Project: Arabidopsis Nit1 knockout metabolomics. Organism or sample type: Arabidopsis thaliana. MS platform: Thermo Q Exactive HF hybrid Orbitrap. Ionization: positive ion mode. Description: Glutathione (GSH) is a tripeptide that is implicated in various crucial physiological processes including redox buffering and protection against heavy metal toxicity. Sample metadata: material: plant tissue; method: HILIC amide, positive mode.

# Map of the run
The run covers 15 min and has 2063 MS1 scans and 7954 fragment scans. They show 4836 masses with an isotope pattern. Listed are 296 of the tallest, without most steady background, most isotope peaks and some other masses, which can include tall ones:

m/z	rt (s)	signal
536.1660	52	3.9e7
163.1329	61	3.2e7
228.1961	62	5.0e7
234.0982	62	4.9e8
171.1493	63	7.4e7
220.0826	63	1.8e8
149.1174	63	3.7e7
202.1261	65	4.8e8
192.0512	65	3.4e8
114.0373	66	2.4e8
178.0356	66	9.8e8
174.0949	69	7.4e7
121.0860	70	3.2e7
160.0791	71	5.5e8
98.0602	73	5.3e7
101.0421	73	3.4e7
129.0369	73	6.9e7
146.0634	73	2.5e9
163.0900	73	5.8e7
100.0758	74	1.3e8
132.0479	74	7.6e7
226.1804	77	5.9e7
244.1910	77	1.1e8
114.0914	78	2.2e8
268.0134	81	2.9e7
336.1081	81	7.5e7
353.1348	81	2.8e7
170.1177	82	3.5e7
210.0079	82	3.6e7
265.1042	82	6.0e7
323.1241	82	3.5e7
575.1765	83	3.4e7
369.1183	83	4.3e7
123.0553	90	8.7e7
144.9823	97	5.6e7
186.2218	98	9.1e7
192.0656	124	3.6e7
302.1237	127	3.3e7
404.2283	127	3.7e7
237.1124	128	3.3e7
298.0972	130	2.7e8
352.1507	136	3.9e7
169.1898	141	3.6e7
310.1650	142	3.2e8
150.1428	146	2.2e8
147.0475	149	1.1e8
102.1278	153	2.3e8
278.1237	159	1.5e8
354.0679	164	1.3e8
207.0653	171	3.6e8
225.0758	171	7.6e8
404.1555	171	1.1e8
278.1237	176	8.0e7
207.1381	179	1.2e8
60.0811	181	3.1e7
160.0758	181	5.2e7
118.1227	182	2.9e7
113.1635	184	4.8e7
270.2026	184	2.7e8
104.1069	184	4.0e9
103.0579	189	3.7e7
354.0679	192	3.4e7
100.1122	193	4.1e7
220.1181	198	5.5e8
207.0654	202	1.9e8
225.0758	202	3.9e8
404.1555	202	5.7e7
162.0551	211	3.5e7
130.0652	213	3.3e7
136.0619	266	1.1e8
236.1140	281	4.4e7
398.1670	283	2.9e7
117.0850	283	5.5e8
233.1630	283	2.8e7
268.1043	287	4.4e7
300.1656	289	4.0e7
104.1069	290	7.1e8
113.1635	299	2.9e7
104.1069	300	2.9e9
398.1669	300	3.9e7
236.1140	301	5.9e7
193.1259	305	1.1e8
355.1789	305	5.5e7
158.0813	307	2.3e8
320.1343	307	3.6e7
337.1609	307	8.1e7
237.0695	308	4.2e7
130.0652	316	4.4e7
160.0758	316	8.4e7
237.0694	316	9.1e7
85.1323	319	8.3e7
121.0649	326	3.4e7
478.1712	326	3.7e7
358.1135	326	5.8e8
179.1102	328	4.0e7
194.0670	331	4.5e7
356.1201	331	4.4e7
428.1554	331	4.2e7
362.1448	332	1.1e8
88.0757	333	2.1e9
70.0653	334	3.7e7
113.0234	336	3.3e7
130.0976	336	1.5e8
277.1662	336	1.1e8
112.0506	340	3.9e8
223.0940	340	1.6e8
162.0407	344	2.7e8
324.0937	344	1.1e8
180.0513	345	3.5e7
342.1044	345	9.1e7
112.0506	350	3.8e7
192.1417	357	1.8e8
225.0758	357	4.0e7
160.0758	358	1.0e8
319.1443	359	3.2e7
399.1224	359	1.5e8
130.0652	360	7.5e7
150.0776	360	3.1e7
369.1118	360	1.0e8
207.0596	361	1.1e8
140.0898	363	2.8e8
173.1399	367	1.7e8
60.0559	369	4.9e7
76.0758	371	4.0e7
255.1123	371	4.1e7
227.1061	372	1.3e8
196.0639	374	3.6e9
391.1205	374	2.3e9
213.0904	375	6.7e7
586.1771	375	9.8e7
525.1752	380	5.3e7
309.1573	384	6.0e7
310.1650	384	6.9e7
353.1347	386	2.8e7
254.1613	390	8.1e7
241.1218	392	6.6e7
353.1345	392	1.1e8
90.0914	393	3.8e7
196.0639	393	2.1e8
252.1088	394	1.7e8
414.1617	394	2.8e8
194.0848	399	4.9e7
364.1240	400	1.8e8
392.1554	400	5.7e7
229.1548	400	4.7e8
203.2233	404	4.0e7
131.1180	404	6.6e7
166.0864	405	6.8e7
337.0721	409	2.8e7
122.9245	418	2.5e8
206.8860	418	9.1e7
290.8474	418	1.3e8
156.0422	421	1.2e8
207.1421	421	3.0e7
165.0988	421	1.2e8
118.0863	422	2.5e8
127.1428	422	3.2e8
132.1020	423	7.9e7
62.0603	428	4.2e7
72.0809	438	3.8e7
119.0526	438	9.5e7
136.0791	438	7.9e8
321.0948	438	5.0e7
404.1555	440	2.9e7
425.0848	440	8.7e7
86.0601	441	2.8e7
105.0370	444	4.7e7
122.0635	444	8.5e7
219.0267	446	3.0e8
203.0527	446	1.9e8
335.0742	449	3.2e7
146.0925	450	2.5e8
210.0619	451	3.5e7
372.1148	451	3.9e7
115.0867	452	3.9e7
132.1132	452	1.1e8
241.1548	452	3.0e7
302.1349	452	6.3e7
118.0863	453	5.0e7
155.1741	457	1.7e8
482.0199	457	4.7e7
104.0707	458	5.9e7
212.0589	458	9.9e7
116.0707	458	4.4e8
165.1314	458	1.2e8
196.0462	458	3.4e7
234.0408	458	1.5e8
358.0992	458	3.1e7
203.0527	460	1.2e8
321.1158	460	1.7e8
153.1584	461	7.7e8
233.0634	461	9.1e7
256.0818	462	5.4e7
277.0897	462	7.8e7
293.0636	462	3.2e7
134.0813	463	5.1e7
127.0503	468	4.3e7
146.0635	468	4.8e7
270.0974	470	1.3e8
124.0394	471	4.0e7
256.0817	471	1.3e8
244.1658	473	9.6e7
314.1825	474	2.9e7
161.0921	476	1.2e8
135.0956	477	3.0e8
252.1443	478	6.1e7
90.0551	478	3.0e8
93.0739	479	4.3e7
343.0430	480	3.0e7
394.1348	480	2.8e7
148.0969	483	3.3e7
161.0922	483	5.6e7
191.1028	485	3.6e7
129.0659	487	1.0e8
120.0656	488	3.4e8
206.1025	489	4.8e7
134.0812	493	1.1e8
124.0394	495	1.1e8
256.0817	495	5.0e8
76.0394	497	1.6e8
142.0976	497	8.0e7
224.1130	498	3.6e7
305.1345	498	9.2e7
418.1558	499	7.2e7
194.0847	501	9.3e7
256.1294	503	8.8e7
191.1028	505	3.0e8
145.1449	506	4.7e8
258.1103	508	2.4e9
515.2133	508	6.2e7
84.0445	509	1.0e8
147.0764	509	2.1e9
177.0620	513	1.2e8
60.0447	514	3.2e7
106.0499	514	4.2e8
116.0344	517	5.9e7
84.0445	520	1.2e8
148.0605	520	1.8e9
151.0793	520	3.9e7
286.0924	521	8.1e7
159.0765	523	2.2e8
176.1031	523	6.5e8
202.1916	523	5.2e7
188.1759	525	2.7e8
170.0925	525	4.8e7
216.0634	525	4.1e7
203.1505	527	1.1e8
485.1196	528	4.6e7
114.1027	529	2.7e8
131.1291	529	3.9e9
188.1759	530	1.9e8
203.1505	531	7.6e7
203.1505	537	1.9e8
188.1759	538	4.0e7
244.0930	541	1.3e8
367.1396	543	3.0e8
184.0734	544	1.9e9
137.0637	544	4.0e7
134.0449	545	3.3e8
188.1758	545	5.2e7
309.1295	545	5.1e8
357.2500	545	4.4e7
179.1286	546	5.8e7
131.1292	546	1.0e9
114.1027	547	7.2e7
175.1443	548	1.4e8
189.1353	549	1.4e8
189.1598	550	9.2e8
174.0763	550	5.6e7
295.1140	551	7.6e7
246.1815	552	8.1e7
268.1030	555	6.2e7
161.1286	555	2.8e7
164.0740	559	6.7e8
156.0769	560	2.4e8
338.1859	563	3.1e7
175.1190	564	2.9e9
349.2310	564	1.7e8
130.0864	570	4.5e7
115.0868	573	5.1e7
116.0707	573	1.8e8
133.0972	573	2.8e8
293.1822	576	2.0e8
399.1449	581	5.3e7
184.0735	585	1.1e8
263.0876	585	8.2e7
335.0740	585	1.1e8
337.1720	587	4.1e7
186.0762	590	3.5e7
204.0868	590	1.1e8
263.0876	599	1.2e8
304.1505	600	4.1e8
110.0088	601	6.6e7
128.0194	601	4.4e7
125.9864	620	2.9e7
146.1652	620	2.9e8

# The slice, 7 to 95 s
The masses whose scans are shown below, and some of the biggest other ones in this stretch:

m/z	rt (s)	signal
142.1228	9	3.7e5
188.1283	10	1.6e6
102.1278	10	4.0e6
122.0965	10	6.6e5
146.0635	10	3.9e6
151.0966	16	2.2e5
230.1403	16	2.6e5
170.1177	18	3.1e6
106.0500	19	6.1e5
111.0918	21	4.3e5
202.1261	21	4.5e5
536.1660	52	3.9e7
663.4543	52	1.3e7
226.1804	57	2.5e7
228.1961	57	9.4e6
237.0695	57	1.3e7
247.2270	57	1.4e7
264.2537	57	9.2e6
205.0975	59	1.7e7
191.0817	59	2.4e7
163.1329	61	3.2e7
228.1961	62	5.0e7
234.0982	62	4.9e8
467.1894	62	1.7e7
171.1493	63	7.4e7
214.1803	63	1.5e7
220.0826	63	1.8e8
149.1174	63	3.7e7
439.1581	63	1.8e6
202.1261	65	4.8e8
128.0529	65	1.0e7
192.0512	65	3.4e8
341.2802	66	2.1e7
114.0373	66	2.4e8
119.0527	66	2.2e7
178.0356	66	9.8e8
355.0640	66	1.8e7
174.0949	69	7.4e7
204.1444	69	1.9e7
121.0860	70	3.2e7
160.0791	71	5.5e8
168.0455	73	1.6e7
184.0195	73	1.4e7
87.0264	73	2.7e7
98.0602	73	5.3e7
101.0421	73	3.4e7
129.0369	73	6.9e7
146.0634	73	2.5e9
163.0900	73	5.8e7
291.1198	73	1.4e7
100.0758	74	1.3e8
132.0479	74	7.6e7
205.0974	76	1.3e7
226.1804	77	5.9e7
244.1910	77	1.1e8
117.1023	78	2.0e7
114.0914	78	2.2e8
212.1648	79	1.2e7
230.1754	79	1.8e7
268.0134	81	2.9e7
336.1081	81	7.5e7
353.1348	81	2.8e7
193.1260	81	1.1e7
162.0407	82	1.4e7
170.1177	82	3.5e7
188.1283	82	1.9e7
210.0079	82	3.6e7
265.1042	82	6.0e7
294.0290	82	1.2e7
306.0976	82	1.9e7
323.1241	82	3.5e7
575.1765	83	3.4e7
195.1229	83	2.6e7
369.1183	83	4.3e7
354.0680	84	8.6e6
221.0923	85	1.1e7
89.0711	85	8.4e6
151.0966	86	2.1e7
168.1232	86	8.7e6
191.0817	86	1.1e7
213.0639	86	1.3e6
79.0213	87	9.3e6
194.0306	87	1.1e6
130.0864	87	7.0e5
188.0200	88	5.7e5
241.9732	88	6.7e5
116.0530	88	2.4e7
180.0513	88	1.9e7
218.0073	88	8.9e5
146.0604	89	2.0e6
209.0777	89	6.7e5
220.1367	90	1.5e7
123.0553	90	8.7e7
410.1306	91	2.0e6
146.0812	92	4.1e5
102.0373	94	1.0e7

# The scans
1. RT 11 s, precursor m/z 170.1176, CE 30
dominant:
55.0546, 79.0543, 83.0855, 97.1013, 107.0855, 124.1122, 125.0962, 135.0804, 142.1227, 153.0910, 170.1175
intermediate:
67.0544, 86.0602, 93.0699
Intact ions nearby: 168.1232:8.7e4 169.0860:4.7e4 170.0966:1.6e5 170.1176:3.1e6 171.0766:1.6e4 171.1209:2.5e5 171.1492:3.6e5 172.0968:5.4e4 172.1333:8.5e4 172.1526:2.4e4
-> The ion is C9H16NO2+.
Annotated peaks:
170.1175 C9H16NO2+ precursor
153.0910 C9H13O2+ loss of NH3
142.1227 C8H16NO+ loss of CO
135.0804 C9H11O+ loss of H2O + NH3
125.0962 C8H13O+ loss of CH3NO
124.1122 C8H14N+ loss of CH2O2
107.0855 C8H11+ loss of CH5NO2
97.1013 C7H13+ loss of C2H3NO2
93.0699 C7H9+ loss of C2H7NO2
86.0602 C4H8NO+ loss of C5H8O
83.0855 C6H11+ loss of C3H5NO2
79.0543 C6H7+ loss of C3H9NO2
67.0544 C5H7+
55.0546 C4H7+

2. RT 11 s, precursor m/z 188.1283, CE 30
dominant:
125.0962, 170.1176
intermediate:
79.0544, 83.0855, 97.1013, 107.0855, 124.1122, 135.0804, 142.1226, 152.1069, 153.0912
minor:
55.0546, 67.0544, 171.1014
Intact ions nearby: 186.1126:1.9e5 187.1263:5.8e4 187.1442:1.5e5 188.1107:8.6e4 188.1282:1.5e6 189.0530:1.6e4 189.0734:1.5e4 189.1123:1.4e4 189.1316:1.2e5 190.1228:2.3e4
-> C9H18NO3+; most likely C9H17NO3 as [M+H]+. No structure assigned. Likely class: Fatty Acyls.
Annotated peaks:
170.1176 C9H16NO2+ loss of H2O
153.0912 C9H13O2+ loss of H2O + NH3
152.1069 C9H14NO+ loss of 2 H2O
142.1226 C8H16NO+ loss of CH2O2
135.0804 C9H11O+ loss of 2 H2O + NH3
125.0962 C8H13O+ loss of CH5NO2
124.1122 C8H14N+ loss of CH2O2 + H2O
107.0855 C8H11+
97.1013 C7H13+ loss of C2H5NO3
83.0855 C6H11+
79.0544 C6H7+
55.0546 C4H7+
Chance of each structure for C9H17NO3 [M+H]+:
9-amino-9-oxononanoic acid, NC(=O)CCCCCCCC(=O)O: 35%
8-amino-7-oxononanoic acid, CC(N)C(=O)CCCCCC(=O)O: 7%
8-amino-2-methyl-8-oxooctanoic acid, CC(CCCCCC(N)=O)C(=O)O: 5%
not listed: 53%

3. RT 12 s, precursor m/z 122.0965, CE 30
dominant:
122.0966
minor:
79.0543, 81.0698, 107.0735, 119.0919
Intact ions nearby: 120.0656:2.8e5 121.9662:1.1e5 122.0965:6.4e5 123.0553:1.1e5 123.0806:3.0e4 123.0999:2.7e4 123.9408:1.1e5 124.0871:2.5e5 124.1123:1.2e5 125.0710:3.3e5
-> The ion is C8H12N+.
Annotated peaks:
122.0966 C8H12N+ precursor
107.0735 C7H9N+•
81.0698 C6H9+ loss of C2H3N
79.0543 C6H7+ loss of C2H5N

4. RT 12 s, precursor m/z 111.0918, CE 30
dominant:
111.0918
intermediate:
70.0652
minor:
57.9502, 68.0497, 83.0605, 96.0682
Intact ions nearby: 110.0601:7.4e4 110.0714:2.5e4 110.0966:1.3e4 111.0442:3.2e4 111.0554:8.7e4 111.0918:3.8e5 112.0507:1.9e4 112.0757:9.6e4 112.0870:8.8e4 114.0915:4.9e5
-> The ion is C6H11N2+.
Annotated peaks:
111.0918 C6H11N2+ precursor
83.0605 C4H7N2+ loss of C2H4
70.0652 C4H8N+ loss of C2H3N
68.0497 C4H6N+ loss of C2H5N

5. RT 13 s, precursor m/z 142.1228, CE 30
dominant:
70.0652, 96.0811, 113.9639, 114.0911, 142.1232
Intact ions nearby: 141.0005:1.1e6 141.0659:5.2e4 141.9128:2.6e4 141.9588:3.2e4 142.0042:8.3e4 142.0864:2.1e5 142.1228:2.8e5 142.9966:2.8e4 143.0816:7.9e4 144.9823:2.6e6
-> The ion is C8H16NO+.
Annotated peaks:
142.1232 C8H16NO+ precursor
114.0911 C6H12NO+ loss of C2H4
96.0811 C6H10N+ loss of C2H6O
70.0652 C4H8N+ loss of C4H8O

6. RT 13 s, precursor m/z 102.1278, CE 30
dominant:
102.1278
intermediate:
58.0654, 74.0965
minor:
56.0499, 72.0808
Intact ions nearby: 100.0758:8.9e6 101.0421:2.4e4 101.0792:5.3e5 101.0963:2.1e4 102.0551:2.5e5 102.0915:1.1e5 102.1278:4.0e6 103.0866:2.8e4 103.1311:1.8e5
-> C6H16N+; most likely C6H15N as [M+H]+. No structure assigned. Likely class: Organonitrogen compounds.
Annotated peaks:
102.1278 C6H16N+ precursor
74.0965 C4H12N+ loss of C2H4
72.0808 C4H10N+ loss of C2H6
58.0654 C3H8N+ loss of C3H8
Chance of each structure for C6H15N [M+H]+:
Triethylamine, CCN(CC)CC: 45%
not listed: 55%

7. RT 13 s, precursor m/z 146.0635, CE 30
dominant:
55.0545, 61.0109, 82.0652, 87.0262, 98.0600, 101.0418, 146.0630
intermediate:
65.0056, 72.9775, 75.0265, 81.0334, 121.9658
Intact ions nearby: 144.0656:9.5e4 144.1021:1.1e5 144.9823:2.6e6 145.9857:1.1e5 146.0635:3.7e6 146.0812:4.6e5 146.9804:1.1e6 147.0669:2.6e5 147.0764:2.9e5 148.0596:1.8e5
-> The ion is C6H12NOS+. Likely class: Sulfoxides.
Annotated peaks:
146.0630 C6H12NOS+ precursor
101.0418 C5H9S+ loss of CH3NO
98.0600 C5H8NO+ loss of CH4S
87.0262 C4H7S+ loss of C2H5NO
82.0652 C5H8N+ loss of CH4OS
81.0334 C5H5O+
75.0265 C3H7S+ loss of C3H5NO
65.0056 CH5OS+ loss of C5H7N
61.0109 C2H5S+ loss of C4H7NO
55.0545 C4H7+ loss of C2H5NOS

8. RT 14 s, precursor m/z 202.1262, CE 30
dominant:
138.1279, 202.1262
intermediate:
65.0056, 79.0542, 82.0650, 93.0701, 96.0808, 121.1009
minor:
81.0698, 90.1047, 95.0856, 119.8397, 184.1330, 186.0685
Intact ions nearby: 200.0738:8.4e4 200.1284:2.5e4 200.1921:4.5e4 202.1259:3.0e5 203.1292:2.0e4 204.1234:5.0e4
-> Putatively 9-methanesulfinylnonanenitrile (C10H19NOS, [M+H]+): C(CCCCCC#N)CCS(C)=O. Belongs to Organosulfur compounds > Sulfoxides.
Annotated peaks:
202.1262 C10H20NOS+ precursor
138.1279 C9H16N+ (*CCCCCCCCC#N)
121.1009 C9H13+
96.0808 C6H10N+ (*CCCCCC#N)
95.0856 C7H11+
93.0701 C7H9+
82.0650 C5H8N+ (*CCCCC#N)
81.0698 C6H9+
79.0542 C6H7+

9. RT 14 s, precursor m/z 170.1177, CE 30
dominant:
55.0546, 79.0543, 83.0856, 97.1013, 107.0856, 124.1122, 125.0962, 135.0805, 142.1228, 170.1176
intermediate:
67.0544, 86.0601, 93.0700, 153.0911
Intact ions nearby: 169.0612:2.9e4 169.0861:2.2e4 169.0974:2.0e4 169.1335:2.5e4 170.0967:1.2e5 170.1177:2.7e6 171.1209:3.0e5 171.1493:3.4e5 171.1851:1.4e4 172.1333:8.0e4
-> The ion is C9H16NO2+.
Annotated peaks:
170.1176 C9H16NO2+ precursor
153.0911 C9H13O2+ loss of NH3
142.1228 C8H16NO+ loss of CO
135.0805 C9H11O+ loss of H2O + NH3
125.0962 C8H13O+ loss of CH3NO
124.1122 C8H14N+ loss of CH2O2
107.0856 C8H11+ loss of CH5NO2
97.1013 C7H13+ loss of C2H3NO2
93.0700 C7H9+ loss of C2H7NO2
86.0601 C4H8NO+ loss of C5H8O
83.0856 C6H11+ loss of C3H5NO2
79.0543 C6H7+ loss of C3H9NO2
67.0544 C5H7+
55.0546 C4H7+

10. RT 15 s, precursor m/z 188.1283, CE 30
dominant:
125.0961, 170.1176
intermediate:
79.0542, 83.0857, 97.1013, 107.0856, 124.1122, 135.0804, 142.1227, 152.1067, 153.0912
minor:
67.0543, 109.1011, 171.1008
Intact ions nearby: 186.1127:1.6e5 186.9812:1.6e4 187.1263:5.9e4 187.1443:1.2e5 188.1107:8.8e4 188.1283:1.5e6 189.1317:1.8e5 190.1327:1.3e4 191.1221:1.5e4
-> C9H18NO3+; most likely C9H17NO3 as [M+H]+. No structure assigned. Likely class: Fatty Acyls.
Annotated peaks:
170.1176 C9H16NO2+ loss of H2O
153.0912 C9H13O2+ loss of H2O + NH3
152.1067 C9H14NO+ loss of 2 H2O
142.1227 C8H16NO+ loss of CH2O2
135.0804 C9H11O+ loss of 2 H2O + NH3
125.0961 C8H13O+ loss of CH5NO2
124.1122 C8H14N+ loss of CH2O2 + H2O
107.0856 C8H11+
97.1013 C7H13+ loss of C2H5NO3
83.0857 C6H11+
79.0542 C6H7+
Chance of each structure for C9H17NO3 [M+H]+:
9-amino-9-oxononanoic acid, NC(=O)CCCCCCCC(=O)O: 35%
8-amino-7-oxononanoic acid, CC(N)C(=O)CCCCCC(=O)O: 7%
8-amino-2-methyl-8-oxooctanoic acid, CC(CCCCCC(N)=O)C(=O)O: 5%
not listed: 53%

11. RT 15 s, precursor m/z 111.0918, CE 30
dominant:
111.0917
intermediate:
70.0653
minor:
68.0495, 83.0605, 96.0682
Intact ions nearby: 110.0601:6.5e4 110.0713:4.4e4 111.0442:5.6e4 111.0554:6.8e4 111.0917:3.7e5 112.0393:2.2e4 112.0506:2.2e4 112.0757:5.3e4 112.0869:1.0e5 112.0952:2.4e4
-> The ion is C6H11N2+.
Annotated peaks:
111.0917 C6H11N2+ precursor
83.0605 C4H7N2+ loss of C2H4
70.0653 C4H8N+ loss of C2H3N
68.0495 C4H6N+ loss of C2H5N

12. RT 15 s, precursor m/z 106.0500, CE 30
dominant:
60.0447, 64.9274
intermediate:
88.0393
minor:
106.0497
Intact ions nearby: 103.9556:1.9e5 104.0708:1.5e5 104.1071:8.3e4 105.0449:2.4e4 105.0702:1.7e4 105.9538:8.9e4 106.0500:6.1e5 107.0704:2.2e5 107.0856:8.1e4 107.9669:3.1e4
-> C3H8NO3+; most likely C3H7NO3 as [M+H]+. No structure assigned. Likely class: Carboxylic acids and derivatives.
Annotated peaks:
106.0497 C3H8NO3+ precursor
88.0393 C3H6NO2+ loss of H2O
60.0447 C2H6NO+ loss of CH2O2
Chance of each structure for C3H7NO3 [M+H]+:
SERINE, NC(CO)C(=O)O: 41%
not listed: 59%

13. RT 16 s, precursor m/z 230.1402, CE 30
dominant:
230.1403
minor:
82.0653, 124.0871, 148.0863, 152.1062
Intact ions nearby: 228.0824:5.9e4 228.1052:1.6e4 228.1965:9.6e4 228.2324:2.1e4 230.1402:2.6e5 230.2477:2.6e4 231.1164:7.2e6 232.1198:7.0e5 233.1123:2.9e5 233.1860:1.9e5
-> The ion is C12H16N5+.
Annotated peaks:
230.1403 C12H16N5+ precursor
152.1062 C7H12N4+•
148.0863 C8H10N3+ loss of C4H6N2
124.0871 C6H10N3+
82.0653 C5H8N+

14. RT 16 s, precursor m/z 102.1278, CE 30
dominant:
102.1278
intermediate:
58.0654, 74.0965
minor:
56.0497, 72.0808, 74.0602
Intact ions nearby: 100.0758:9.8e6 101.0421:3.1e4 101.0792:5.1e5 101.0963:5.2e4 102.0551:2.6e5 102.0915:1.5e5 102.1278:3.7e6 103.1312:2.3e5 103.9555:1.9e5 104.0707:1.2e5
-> C6H16N+; most likely C6H15N as [M+H]+. No structure assigned. Likely class: Organonitrogen compounds.
Annotated peaks:
102.1278 C6H16N+ precursor
74.0965 C4H12N+ loss of C2H4
72.0808 C4H10N+ loss of C2H6
58.0654 C3H8N+ loss of C3H8
Chance of each structure for C6H15N [M+H]+:
Triethylamine, CCN(CC)CC: 45%
not listed: 55%

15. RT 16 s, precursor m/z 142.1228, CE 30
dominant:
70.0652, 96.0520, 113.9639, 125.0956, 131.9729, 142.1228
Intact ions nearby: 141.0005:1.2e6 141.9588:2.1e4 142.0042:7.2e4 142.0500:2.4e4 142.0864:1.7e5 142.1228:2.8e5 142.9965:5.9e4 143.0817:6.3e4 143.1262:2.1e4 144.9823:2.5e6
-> The ion is C8H16NO+. May be an in-source fragment.
Annotated peaks:
142.1228 C8H16NO+ precursor
125.0956 C8H13O+ loss of NH3
70.0652 C4H8N+ loss of C4H8O

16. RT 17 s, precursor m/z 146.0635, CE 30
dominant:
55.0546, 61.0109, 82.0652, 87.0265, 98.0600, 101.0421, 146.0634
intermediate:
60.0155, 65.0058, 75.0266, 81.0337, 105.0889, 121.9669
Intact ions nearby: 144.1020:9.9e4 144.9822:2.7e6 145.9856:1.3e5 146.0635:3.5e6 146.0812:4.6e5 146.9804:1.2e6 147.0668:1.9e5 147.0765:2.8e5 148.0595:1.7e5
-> The ion is C6H12NOS+. Likely class: Sulfoxides.
Annotated peaks:
146.0634 C6H12NOS+ precursor
101.0421 C5H9S+ loss of CH3NO
98.0600 C5H8NO+ loss of CH4S
87.0265 C4H7S+ loss of C2H5NO
82.0652 C5H8N+ loss of CH4OS
81.0337 C5H5O+
75.0266 C3H7S+ loss of C3H5NO
65.0058 CH5OS+ loss of C5H7N
61.0109 C2H5S+ loss of C4H7NO
55.0546 C4H7+ loss of C2H5NOS

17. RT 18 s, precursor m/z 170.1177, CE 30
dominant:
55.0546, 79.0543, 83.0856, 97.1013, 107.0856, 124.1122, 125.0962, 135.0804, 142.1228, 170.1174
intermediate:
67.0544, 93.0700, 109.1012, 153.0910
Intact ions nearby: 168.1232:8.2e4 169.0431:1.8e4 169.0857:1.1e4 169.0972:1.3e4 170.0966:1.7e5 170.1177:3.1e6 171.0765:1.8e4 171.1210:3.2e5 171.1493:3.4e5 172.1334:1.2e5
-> The ion is C9H16NO2+.
Annotated peaks:
170.1174 C9H16NO2+ precursor
153.0910 C9H13O2+ loss of NH3
142.1228 C8H16NO+ loss of CO
135.0804 C9H11O+ loss of H2O + NH3
125.0962 C8H13O+ loss of CH3NO
124.1122 C8H14N+ loss of CH2O2
109.1012 C8H13+ loss of CH3NO2
107.0856 C8H11+ loss of CH5NO2
97.1013 C7H13+ loss of C2H3NO2
93.0700 C7H9+ loss of C2H7NO2
83.0856 C6H11+ loss of C3H5NO2
79.0543 C6H7+ loss of C3H9NO2
67.0544 C5H7+
55.0546 C4H7+

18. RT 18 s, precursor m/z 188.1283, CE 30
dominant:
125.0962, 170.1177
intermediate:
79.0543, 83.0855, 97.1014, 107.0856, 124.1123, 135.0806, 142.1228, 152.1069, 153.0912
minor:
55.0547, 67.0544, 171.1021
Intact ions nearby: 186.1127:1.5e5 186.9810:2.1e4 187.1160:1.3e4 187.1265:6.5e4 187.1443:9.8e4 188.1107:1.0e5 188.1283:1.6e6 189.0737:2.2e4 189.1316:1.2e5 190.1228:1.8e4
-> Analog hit: Azelaic acid | O=C(O)CCCCCCCC(=O)O | [M+H]+ | delta -0.9840 | +HN -O. Ion C9H18NO3+, neutral C9H17NO3. Likely change: O replaced by NH (such as acid to amide). The formula is firmer than the structure.
Annotated peaks:
171.1021 C9H15O3+ loss of NH3
170.1177 C9H16NO2+ loss of H2O
153.0912 C9H13O2+ loss of H2O + NH3
152.1069 C9H14NO+ loss of 2 H2O
142.1228 C8H16NO+ loss of CH2O2
135.0806 C9H11O+ loss of 2 H2O + NH3
125.0962 C8H13O+ loss of CH5NO2
124.1123 C8H14N+ loss of CH2O2 + H2O
107.0856 C8H11+
97.1014 C7H13+ loss of C2H5NO3
83.0855 C6H11+
79.0543 C6H7+
67.0544 C5H7+
55.0547 C4H7+

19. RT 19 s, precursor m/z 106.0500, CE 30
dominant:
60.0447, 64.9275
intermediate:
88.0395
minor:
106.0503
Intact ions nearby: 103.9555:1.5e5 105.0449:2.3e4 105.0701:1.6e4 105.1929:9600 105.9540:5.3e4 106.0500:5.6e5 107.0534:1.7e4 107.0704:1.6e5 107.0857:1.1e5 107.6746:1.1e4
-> C3H8NO3+; most likely C3H7NO3 as [M+H]+. No structure assigned. Likely class: Carboxylic acids and derivatives.
Annotated peaks:
106.0503 C3H8NO3+ precursor
88.0395 C3H6NO2+ loss of H2O
60.0447 C2H6NO+ loss of CH2O2
Chance of each structure for C3H7NO3 [M+H]+:
SERINE, NC(CO)C(=O)O: 41%
not listed: 59%

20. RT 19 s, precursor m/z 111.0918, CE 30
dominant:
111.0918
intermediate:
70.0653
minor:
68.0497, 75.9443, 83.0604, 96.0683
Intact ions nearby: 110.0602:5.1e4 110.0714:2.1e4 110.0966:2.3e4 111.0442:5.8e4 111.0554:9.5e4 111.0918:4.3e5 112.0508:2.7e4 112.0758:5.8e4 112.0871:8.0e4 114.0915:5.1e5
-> The ion is C6H11N2+.
Annotated peaks:
111.0918 C6H11N2+ precursor
83.0604 C4H7N2+ loss of C2H4
70.0653 C4H8N+ loss of C2H3N
68.0497 C4H6N+ loss of C2H5N

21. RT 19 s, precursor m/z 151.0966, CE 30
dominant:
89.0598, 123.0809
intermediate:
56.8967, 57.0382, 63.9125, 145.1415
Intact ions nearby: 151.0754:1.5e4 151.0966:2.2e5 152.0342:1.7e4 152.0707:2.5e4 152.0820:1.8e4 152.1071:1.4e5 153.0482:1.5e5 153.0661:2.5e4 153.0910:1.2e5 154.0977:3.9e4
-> C6H15O4+; most likely C6H14O4 as [M+H]+. No structure assigned.
Annotated peaks:
89.0598 C4H9O2+ loss of C2H6O2
Chance of each structure for C6H14O4 [M+H]+:
Triethylene glycol, OCCOCCOCCO: 44%
not listed: 56%

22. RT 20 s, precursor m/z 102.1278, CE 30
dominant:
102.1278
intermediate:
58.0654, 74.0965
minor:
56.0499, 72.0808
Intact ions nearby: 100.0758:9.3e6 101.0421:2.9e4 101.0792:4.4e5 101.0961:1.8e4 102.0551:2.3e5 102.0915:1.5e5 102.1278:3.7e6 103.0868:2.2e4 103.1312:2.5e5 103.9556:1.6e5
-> C6H16N+; most likely C6H15N as [M+H]+. No structure assigned. Likely class: Organonitrogen compounds.
Annotated peaks:
102.1278 C6H16N+ precursor
74.0965 C4H12N+ loss of C2H4
72.0808 C4H10N+ loss of C2H6
58.0654 C3H8N+ loss of C3H8
Chance of each structure for C6H15N [M+H]+:
Triethylamine, CCN(CC)CC: 45%
not listed: 55%

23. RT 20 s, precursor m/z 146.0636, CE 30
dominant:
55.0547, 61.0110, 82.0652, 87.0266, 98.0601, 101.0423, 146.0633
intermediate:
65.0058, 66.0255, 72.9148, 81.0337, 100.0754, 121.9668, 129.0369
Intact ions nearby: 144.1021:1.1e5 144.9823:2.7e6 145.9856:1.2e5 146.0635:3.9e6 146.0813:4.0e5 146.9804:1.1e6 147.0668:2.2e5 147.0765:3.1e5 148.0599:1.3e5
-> The ion is C6H12NOS+. Likely class: Sulfoxides.
Annotated peaks:
146.0633 C6H12NOS+ precursor
129.0369 C6H9OS+ loss of NH3
101.0423 C5H9S+ loss of CH3NO
100.0754 C5H10NO+ loss of CH2S
98.0601 C5H8NO+ loss of CH4S
87.0266 C4H7S+ loss of C2H5NO
82.0652 C5H8N+ loss of CH4OS
81.0337 C5H5O+
65.0058 CH5OS+ loss of C5H7N
61.0110 C2H5S+ loss of C4H7NO
55.0547 C4H7+ loss of C2H5NOS

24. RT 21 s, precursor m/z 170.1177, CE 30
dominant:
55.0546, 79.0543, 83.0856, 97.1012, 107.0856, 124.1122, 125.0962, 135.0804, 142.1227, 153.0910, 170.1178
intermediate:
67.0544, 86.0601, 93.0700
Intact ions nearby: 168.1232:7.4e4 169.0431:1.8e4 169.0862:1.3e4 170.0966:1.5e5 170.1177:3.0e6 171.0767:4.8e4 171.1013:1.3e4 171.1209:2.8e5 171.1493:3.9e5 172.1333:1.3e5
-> The ion is C9H16NO2+.
Annotated peaks:
170.1178 C9H16NO2+ precursor
153.0910 C9H13O2+ loss of NH3
142.1227 C8H16NO+ loss of CO
135.0804 C9H11O+ loss of H2O + NH3
125.0962 C8H13O+ loss of CH3NO
124.1122 C8H14N+ loss of CH2O2
107.0856 C8H11+ loss of CH5NO2
97.1012 C7H13+ loss of C2H3NO2
93.0700 C7H9+ loss of C2H7NO2
86.0601 C4H8NO+ loss of C5H8O
83.0856 C6H11+ loss of C3H5NO2
79.0543 C6H7+ loss of C3H9NO2
67.0544 C5H7+
55.0546 C4H7+

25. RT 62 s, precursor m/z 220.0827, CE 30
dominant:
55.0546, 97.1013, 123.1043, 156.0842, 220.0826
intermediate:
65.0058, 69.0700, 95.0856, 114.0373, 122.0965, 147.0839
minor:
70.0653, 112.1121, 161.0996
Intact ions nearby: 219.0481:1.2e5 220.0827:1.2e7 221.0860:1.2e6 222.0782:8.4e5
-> Putatively 7-Methylsulfinylheptyl isothiocyanate (C9H17NOS2, [M+H]+): CS(=O)CCCCCCCN=C=S. Class: Organosulfur compounds / Sulfoxides.
Annotated peaks:
220.0826 C9H18NOS2+ precursor
156.0842 C8H14NS+ (*CCCCCCCN=C=S)
147.0839 C7H15OS+ (*CCCCCCS(C)=O)
122.0965 C8H12N+
114.0373 C5H8NS+ (*CCCCN=C=S)
112.1121 C7H14N+
97.1013 C7H13+
95.0856 C7H11+
69.0700 C5H9+
65.0058 CH5OS+
55.0546 C4H7+

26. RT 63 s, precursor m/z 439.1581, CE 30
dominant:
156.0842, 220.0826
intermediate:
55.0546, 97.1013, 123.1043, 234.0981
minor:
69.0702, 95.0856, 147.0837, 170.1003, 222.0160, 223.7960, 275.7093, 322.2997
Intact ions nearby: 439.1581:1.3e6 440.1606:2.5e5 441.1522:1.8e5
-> Appears at about the same time as scan 25, and together they fit one molecule, C9H17NOS2, as [M+H]+ there and [2M+H]+ here. From this scan alone: Possibly a dimer of the ion at 220.0826. Low-mass fragments fit 97.1013 C7H13+, 55.0546 C4H7+.

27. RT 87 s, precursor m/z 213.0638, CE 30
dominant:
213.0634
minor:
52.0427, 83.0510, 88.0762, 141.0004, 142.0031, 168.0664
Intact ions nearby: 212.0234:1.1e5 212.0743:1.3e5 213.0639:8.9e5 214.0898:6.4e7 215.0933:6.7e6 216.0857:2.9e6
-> The ion is C10H10N2NaO2+. This ion alone may not settle the call.

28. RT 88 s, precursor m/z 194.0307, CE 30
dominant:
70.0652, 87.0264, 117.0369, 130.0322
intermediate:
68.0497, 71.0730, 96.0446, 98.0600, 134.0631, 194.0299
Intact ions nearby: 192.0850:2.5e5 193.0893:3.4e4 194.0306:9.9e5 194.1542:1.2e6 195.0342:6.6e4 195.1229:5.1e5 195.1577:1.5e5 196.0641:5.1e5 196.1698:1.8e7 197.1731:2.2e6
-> Best ion formula, uncertain: C6H12NO2S2+. The spectrum may be mixed.
Annotated peaks:
194.0299 C6H12NO2S2+ precursor
134.0631 C5H12NOS+ loss of COS
130.0322 C5H8NOS+ loss of CH4OS
117.0369 C5H9OS+ loss of CH3NOS
98.0600 C5H8NO+ loss of CH4OS2
96.0446 C5H6NO+
87.0264 C4H7S+
70.0652 C4H8N+
68.0497 C4H6N+
Chance of each structure for C6H11NO2S2 [M+H]+:
C[S+]([O-])C=CCCNC(=O)S (in silico): 14%
not listed: 86%

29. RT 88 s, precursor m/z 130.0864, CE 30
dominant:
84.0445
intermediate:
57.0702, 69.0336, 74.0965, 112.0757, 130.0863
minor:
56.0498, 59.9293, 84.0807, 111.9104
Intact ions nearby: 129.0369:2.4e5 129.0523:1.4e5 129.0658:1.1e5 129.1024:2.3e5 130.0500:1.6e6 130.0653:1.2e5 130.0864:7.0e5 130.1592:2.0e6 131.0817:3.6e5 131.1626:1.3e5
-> C6H12NO2+; most likely C6H11NO2 as [M+H]+. No structure assigned. The spectrum may be mixed.
Annotated peaks:
130.0863 C6H12NO2+ precursor
112.0757 C6H10NO+ loss of H2O
84.0807 C5H10N+ loss of CH2O2
84.0445 C4H6NO+ loss of C2H6O
74.0965 C4H12N+ loss of C2O2
69.0336 C4H5O+ loss of C2H7NO
57.0702 C4H9+ loss of C2H3NO2

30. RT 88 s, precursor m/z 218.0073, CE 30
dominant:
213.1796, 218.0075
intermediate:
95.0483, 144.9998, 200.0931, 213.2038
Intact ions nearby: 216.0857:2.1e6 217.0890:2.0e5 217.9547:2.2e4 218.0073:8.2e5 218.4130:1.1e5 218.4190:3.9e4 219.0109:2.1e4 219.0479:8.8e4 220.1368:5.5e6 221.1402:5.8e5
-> The ion is C6H13KNOS2+. This ion alone may not settle the call.

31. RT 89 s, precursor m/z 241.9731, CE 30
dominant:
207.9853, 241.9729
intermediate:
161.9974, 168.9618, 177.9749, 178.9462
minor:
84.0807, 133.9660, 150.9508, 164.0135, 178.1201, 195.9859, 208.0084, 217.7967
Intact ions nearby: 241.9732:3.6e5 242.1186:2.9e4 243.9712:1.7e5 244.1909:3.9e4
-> Likely inorganic or metal-containing ion.

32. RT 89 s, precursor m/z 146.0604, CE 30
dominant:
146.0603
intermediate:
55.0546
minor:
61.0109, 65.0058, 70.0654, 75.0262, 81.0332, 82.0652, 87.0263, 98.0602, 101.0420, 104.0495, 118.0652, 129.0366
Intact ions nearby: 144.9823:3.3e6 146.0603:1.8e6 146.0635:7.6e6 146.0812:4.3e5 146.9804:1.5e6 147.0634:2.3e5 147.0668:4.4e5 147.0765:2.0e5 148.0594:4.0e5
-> Best ion formula, uncertain: C9H8NO+. The spectrum may be mixed.

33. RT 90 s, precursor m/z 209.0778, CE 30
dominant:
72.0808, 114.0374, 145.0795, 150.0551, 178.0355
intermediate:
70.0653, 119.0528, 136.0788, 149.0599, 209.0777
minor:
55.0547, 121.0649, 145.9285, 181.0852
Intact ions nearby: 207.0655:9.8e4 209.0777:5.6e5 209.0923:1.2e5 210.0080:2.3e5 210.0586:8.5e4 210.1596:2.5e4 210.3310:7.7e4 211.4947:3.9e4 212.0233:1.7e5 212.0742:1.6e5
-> C7H17N2OS2+; most likely C7H16N2OS2 as [M+H]+. No structure assigned. Likely class: Thioureas.
Annotated peaks:
209.0777 C7H17N2OS2+ precursor
178.0355 C6H12NOS2+ loss of CH5N
145.0795 C6H13N2S+ loss of CH4OS
136.0788 C5H14NOS+ loss of C2H3NS
119.0528 C5H11OS+ loss of C2H6N2S
114.0374 C5H8NS+
72.0808 C4H10N+
70.0653 C4H8N+

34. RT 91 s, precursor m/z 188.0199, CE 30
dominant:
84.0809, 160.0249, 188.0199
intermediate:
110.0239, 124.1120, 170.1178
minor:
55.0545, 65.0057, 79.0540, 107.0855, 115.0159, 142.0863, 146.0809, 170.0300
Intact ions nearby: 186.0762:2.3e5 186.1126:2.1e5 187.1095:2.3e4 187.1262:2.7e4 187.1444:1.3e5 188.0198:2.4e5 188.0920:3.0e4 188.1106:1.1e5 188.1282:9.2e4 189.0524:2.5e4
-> Neutral losses: CO to 160.0249. Tentative formulas, best first: C7H10NOS2+, score 0.73. Top candidate: [M+H]+ of C7H9NOS2. Under C7H10NOS2+: fragments: 160.0249 C6H10NS2+, 84.0809 C5H10N+, 79.0540 C6H7+.

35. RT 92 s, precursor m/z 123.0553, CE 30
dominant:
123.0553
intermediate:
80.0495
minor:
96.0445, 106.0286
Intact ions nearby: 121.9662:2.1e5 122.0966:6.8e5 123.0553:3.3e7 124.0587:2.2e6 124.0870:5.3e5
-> [M+H]+ of C6H6N2O; probably Nicotinamide, NC(=O)c1cccnc1 or a near isomer. Likely class: Pyridines and derivatives.
Annotated peaks:
123.0553 C6H7N2O+ precursor
106.0286 C6H4NO+ loss of NH3
96.0445 C5H6NO+ loss of HCN
80.0495 C5H6N+ loss of HNCO
Chance of each structure for C6H6N2O [M+H]+:
Nicotinamide, NC(=O)c1cccnc1: 44%
not listed: 56%

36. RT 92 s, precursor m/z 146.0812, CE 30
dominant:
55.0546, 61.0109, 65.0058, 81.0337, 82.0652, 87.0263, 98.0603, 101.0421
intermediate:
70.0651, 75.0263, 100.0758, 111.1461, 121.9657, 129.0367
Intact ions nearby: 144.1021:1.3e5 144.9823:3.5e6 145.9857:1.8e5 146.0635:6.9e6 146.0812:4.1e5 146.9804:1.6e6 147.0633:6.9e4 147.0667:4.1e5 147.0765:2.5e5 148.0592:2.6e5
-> [M+H]+ of C6H11NO3; a weak lead is N-Isobutyrylglycine, CC(C)C(=O)NCC(=O)O or something close to it. The spectrum may be mixed.

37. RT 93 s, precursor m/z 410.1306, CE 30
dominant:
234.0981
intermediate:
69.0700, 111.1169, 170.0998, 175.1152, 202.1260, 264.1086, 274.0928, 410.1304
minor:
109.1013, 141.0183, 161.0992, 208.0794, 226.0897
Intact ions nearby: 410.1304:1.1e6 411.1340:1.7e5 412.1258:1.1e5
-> Neutral losses: C6H8O6 to 234.0981. Low-mass fragments fit 111.1169 C8H15+, 69.0700 C5H9+. Tentative formulas, best first: C16H28NO7S2+, score 0.16.

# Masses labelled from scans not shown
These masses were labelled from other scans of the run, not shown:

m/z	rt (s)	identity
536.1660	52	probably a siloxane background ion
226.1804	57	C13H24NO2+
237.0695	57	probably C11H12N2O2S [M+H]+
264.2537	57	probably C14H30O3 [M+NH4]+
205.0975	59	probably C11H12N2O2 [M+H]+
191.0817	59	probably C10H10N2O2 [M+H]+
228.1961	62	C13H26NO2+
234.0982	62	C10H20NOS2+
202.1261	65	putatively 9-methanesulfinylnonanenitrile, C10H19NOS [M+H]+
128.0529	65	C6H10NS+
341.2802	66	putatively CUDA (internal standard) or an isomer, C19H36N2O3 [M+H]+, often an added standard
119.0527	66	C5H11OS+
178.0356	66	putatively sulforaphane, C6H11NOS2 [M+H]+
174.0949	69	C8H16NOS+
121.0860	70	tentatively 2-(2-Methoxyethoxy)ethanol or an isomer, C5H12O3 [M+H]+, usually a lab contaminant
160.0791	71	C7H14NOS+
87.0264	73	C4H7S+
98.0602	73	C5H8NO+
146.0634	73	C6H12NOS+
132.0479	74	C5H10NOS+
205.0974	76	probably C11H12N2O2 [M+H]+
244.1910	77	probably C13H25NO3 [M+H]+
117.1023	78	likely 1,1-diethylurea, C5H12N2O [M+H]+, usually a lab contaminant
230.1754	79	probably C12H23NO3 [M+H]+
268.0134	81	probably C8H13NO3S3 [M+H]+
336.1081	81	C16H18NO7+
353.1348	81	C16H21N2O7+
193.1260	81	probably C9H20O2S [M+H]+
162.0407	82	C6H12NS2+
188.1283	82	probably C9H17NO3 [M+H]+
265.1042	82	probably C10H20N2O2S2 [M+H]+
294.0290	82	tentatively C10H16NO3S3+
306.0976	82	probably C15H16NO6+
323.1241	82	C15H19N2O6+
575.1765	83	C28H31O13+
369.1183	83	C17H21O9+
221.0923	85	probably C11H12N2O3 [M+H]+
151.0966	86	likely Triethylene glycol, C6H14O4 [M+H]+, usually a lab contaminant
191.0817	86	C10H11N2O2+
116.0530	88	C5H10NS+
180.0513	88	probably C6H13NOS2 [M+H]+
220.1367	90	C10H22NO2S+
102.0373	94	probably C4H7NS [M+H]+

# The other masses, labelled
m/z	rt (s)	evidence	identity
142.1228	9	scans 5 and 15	C8H16NO+
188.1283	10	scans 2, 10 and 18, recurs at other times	probably C9H17NO3 [M+H]+ (perhaps background, or a peak's tail)
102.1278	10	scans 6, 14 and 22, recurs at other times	probably C6H15N [M+H]+ (perhaps background, or a peak's tail)
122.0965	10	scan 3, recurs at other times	C8H12N+ (perhaps background, or a peak's tail)
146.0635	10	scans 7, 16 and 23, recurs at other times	C6H12NOS+ (perhaps background, or a peak's tail)
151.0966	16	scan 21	probably C6H14O4 [M+H]+
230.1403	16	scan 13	C12H16N5+
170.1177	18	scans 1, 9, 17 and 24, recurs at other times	C9H16NO2+ (perhaps background, or a peak's tail)
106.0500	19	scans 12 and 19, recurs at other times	probably C3H7NO3 [M+H]+ (perhaps background, or a peak's tail)
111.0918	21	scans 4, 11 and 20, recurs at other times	C6H11N2+ (perhaps background, or a peak's tail)
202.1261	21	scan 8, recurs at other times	putatively 9-methanesulfinylnonanenitrile, C10H19NOS [M+H]+ (perhaps background, or a peak's tail)
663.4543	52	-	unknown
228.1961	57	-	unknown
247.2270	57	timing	probably [M+H]+ of the molecule that gives 264.2537 (C14H30O3)
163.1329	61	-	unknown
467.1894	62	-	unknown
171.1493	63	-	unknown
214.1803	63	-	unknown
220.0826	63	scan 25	putatively 7-Methylsulfinylheptyl isothiocyanate, C9H17NOS2 [M+H]+
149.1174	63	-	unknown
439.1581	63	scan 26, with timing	probably [2M+H]+ of the molecule that gives 220.0826 (putatively 7-Methylsulfinylheptyl isothiocyanate)
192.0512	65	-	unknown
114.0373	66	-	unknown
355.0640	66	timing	probably [2M+H]+ of the molecule that gives 178.0356 (putatively sulforaphane)
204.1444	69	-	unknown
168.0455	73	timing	probably [M+Na]+ of the molecule that gives 146.0634 (C6H11NOS)
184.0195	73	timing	probably [M+K]+ of the molecule that gives 146.0634 (C6H11NOS)
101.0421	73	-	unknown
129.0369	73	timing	probably [M+H-NH3]+ of the molecule that gives 146.0634 (C6H11NOS)
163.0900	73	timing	probably [M+NH4]+ of the molecule that gives 146.0634 (C6H11NOS)
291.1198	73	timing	probably [2M+H]+ of the molecule that gives 146.0634 (C6H11NOS)
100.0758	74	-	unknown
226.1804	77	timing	probably [M+H-H2O]+ of the molecule that gives 244.1910 (C13H25NO3)
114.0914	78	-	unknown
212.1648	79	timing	probably [M+H-H2O]+ of the molecule that gives 230.1754 (C12H23NO3)
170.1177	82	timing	probably [M+H-H2O]+ of the molecule that gives 188.1283 (C9H17NO3)
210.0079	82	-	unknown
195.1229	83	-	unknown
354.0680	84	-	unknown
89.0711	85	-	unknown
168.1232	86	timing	probably [M+NH4]+ of the molecule that gives 151.0966 (likely Triethylene glycol), usually a lab contaminant
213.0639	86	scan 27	probably C10H10N2NaO2+
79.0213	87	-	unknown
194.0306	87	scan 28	tentatively C6H12NO2S2+ (the spectrum may be mixed)
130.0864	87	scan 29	probably C6H11NO2 [M+H]+ (the spectrum may be mixed)
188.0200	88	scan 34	unknown
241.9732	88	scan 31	probably an inorganic or metal-containing ion
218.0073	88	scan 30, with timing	probably [M+K]+ of the molecule that gives 180.0513 (C6H13NOS2)
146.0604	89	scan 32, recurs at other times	tentatively C9H8NO+ (the spectrum may be mixed) (perhaps background, or a peak's tail)
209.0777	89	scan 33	probably C7H16N2OS2 [M+H]+
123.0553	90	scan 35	likely Nicotinamide or an isomer, C6H6N2O [M+H]+
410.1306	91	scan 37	unknown
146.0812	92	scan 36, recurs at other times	tentatively N-Isobutyrylglycine or an isomer, C6H11NO3 [M+H]+ (the spectrum may be mixed) (perhaps background, or a peak's tail)

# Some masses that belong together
- At 57 s, 2 masses probably come from one molecule, C14H30O3: 264.2537 [M+NH4]+ and 247.2270 [M+H]+.
- At 63 s, 2 masses probably come from one molecule, putatively 7-Methylsulfinylheptyl isothiocyanate (C9H17NOS2): 220.0826 [M+H]+ and 439.1581 [2M+H]+.
- At 66 s, 2 masses probably come from one molecule, putatively sulforaphane (C6H11NOS2): 178.0356 [M+H]+ and 355.0640 [2M+H]+.
- At 73 s, 6 masses probably come from one molecule, C6H11NOS: 146.0634 [M+H]+, 168.0455 [M+Na]+, 163.0900 [M+NH4]+, 184.0195 [M+K]+, 291.1198 [2M+H]+ and 129.0369 [M+H-NH3]+.
- At 77 s, 2 masses probably come from one molecule, C13H25NO3: 244.1910 [M+H]+ and 226.1804 [M+H-H2O]+.
- At 79 s, 2 masses probably come from one molecule, C12H23NO3: 230.1754 [M+H]+ and 212.1648 [M+H-H2O]+.
- At 82 s, 2 masses probably come from one molecule, C9H17NO3: 188.1283 [M+H]+ and 170.1177 [M+H-H2O]+.
- At 86 s, 2 masses probably come from one molecule, likely Triethylene glycol (C6H14O4), usually a lab contaminant: 151.0966 [M+H]+ and 168.1232 [M+NH4]+.
- At 88 s, 2 masses probably come from one molecule, C6H13NOS2: 180.0513 [M+H]+ and 218.0073 [M+K]+.